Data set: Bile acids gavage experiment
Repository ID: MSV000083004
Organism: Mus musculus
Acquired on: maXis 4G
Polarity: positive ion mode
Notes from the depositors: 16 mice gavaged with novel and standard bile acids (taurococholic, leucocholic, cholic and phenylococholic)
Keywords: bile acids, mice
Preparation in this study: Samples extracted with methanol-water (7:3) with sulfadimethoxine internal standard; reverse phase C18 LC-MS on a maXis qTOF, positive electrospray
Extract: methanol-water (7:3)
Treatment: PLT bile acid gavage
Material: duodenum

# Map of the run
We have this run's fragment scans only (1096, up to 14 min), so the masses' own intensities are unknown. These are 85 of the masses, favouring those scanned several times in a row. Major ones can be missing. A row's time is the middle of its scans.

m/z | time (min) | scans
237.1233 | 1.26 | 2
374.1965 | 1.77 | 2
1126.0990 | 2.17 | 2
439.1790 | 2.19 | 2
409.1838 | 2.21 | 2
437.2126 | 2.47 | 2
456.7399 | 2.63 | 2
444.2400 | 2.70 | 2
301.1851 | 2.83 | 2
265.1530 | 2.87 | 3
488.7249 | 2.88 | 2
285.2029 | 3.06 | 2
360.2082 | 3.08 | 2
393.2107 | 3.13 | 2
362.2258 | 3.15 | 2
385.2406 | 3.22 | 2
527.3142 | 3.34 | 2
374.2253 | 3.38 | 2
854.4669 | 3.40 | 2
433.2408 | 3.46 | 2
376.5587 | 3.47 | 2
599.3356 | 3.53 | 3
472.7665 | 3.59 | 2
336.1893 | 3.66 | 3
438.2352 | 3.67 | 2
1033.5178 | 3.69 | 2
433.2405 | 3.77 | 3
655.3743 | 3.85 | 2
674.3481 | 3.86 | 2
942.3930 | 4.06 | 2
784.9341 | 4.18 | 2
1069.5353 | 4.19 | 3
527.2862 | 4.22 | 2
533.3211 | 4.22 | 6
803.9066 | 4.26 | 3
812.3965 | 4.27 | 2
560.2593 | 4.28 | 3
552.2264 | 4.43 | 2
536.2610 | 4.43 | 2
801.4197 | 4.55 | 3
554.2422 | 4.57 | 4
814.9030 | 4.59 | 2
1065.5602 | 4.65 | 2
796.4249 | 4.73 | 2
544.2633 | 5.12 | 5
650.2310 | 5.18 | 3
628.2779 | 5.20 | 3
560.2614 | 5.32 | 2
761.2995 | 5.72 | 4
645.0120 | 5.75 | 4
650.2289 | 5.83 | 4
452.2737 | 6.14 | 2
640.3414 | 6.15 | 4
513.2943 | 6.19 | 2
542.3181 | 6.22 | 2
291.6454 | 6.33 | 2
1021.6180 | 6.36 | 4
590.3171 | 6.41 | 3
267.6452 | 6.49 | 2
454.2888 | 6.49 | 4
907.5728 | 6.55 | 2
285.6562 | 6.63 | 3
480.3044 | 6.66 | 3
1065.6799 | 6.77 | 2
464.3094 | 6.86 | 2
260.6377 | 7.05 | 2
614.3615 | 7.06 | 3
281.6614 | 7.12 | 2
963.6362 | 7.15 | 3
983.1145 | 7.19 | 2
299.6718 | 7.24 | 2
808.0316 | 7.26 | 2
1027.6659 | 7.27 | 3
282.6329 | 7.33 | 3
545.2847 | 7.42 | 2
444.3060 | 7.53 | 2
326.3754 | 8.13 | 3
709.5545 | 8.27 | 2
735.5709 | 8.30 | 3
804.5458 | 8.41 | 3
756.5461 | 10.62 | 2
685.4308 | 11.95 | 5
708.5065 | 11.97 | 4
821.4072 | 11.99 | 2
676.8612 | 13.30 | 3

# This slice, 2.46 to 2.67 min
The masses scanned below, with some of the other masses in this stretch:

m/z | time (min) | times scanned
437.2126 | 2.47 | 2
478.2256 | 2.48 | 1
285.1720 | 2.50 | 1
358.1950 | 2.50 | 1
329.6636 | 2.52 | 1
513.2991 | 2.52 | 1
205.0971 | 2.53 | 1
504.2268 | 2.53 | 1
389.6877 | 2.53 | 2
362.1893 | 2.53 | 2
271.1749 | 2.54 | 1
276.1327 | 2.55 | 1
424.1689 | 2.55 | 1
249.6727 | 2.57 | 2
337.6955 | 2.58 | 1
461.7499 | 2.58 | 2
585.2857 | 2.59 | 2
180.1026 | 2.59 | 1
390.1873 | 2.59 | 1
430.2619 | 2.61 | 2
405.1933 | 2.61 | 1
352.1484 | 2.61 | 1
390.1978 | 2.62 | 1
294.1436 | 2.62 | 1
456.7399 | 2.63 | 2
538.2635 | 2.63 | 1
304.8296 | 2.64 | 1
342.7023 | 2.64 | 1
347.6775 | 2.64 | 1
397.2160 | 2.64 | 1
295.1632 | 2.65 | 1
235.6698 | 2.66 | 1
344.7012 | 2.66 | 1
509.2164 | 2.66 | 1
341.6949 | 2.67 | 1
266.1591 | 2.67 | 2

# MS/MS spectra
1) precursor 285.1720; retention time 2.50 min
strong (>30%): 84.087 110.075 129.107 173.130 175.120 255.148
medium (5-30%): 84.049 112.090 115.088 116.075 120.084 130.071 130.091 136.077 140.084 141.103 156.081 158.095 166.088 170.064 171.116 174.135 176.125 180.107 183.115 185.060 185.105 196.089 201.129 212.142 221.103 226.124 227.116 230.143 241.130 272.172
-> Low-mass fragments fit 156.081 C11H10N+, 136.077 C8H10NO+.

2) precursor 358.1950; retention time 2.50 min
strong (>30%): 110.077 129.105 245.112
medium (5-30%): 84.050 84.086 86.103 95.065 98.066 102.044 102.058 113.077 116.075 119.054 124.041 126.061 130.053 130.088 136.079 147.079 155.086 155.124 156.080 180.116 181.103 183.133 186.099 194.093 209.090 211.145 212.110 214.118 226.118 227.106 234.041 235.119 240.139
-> Low-mass fragments fit 155.086 C12H11+, 130.088 C6H12NO2+.

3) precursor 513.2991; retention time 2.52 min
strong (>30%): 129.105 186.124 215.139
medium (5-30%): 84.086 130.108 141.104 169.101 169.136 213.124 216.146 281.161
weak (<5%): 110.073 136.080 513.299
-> Fragment formulas: 215.139 C10H19N2O3+, 186.124 C8H16N3O2+. C23H41N6O7+; most likely C23H40N6O7 as [M+H]+. No structure assigned.
Structure candidates for C23H40N6O7 [M+H]+, most likely first:
CC(=O)NC(C)C(=O)NCC(=O)NC(CCCCN)C(=O)N1CCCC1C(=O)NC(C(=O)O)C(C)C (in silico): 0.13
none of these: 0.87

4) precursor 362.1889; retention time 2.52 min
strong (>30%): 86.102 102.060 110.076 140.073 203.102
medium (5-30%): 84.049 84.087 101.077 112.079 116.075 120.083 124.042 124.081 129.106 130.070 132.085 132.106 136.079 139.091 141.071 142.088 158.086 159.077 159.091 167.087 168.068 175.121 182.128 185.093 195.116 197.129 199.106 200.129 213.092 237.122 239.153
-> Mass differences fit C6H12O6 to 182.128. Tentative composition C15H28N3O7+. Another ion of the same compound would help confirm this. Some main peaks are unassigned, so the spectrum may be mixed.

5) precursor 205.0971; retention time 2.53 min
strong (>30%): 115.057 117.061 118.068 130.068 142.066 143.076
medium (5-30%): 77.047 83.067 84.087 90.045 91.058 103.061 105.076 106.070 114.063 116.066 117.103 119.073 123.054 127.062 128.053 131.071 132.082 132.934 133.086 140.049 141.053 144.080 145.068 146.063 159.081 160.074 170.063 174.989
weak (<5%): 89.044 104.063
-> Low-mass fragments fit 142.066 C10H8N+, 132.082 C9H10N+, 117.103 C5H13N2O+.

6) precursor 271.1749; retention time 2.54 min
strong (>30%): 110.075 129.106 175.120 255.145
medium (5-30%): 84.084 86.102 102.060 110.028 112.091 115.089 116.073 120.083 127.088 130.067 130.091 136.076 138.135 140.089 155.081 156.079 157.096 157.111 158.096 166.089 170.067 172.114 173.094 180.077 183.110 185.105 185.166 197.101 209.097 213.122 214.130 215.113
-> Mass differences fit C4H8 to 215.113.

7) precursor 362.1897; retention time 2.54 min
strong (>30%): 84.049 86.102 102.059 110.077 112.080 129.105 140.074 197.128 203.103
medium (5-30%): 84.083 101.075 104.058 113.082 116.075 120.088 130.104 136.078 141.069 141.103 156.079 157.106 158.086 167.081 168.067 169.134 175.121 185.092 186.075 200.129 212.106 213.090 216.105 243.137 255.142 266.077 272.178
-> The ion is C15H28N3O7+. A better scan would help confirm this. Some main peaks are unassigned, so the spectrum may be mixed.

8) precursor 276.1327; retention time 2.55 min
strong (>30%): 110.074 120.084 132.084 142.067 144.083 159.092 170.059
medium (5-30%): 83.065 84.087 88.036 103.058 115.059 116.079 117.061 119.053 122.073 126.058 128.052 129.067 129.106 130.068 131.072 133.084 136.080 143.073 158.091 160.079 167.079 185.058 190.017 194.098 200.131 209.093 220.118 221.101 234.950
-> Assigned product ions: 159.092 C10H11N2+, 158.091 C6H12N3O2+. Tentative composition C14H18N3O3+. Some main peaks are unassigned, so the spectrum may be mixed.

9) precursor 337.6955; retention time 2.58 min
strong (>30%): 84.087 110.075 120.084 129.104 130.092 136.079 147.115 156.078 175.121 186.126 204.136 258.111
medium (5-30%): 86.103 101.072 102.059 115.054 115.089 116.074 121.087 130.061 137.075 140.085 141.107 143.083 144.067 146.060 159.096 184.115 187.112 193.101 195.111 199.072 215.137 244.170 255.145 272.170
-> Low-mass fragments fit 115.054 C9H7+, 101.072 C4H9N2O+.

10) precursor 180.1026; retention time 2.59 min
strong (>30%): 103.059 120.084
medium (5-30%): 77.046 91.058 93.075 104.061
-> Ranked ion formulas (unconfirmed): C7H18NO2S+ 0.23.

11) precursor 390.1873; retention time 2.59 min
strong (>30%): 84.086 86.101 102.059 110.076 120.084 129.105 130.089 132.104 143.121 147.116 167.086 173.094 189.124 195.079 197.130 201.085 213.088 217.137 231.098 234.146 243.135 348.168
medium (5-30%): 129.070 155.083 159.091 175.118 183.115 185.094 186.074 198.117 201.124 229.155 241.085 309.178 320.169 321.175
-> C16H28N3O8+; most likely C16H27N3O8 as [M+H]+. No structure assigned. A better scan would help confirm this.

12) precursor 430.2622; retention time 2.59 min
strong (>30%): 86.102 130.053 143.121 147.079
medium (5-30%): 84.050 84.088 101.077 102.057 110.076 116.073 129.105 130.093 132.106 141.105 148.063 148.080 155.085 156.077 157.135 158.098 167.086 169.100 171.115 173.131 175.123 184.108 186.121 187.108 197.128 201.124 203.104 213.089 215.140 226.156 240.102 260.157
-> Peaks explained: 215.140 C10H19N2O3+, 203.104 C8H15N2O4+, 187.108 C8H15N2O3+. C19H36N5O6+; most likely C19H35N5O6 as [M+H]+. No structure assigned.

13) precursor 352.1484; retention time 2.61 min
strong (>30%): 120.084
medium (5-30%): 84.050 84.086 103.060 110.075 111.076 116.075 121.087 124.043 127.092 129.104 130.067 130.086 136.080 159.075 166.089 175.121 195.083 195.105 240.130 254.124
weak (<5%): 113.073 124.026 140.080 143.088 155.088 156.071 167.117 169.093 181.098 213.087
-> The ion is C16H22N3O6+. A better scan would help confirm this. Some main peaks are unassigned, so the spectrum may be mixed.

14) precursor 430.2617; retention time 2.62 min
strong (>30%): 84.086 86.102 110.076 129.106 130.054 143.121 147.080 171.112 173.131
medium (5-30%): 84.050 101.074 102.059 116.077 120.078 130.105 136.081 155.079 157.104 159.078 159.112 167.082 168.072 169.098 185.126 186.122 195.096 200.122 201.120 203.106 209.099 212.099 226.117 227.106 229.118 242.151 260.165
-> Tentative composition C19H36N5O6+. A better scan would help confirm this.

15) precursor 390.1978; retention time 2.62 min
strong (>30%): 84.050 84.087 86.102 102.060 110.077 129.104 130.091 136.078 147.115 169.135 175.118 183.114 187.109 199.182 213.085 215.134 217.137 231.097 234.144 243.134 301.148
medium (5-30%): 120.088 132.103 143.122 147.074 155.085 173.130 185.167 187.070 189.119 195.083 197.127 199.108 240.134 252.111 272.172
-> Low-mass fragments fit 155.085 C12H11+, 132.103 C6H14NO2+.

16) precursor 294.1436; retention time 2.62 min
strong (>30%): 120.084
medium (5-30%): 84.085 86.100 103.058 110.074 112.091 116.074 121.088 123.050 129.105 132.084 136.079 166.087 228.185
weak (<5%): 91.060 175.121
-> Tentative composition C14H20N3O4+. Another ion of the same compound would help confirm this. Some main peaks are unassigned, so the spectrum may be mixed.

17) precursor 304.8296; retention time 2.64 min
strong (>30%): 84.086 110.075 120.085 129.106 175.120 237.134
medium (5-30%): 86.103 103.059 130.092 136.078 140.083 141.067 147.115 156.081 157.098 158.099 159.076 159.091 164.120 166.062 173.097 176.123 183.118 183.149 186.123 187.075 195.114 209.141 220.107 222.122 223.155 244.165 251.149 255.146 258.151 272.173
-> No annotation.

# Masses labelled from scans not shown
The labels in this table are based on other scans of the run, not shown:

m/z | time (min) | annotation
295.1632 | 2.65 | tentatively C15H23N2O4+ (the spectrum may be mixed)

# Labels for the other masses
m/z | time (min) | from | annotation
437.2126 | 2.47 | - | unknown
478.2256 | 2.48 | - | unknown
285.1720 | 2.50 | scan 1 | unknown
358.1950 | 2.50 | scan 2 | unknown
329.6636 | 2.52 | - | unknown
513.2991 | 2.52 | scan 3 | probably C23H40N6O7 [M+H]+
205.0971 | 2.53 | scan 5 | unknown
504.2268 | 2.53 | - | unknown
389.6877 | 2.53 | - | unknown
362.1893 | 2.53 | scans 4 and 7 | tentatively C15H28N3O7+ (the spectrum may be mixed)
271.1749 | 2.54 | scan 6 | unknown
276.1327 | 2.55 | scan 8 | tentatively C14H18N3O3+ (the spectrum may be mixed)
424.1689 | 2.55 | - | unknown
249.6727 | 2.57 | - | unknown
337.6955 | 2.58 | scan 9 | unknown
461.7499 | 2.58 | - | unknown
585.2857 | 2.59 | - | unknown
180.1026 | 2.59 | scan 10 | unknown
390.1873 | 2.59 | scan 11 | probably C16H27N3O8 [M+H]+
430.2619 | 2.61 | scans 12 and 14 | probably C19H35N5O6 [M+H]+
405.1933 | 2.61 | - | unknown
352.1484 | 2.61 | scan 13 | probably C16H22N3O6+ (the spectrum may be mixed)
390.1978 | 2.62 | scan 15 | unknown
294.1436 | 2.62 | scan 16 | tentatively C14H20N3O4+ (the spectrum may be mixed)
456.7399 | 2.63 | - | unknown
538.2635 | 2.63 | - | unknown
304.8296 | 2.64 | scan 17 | unknown
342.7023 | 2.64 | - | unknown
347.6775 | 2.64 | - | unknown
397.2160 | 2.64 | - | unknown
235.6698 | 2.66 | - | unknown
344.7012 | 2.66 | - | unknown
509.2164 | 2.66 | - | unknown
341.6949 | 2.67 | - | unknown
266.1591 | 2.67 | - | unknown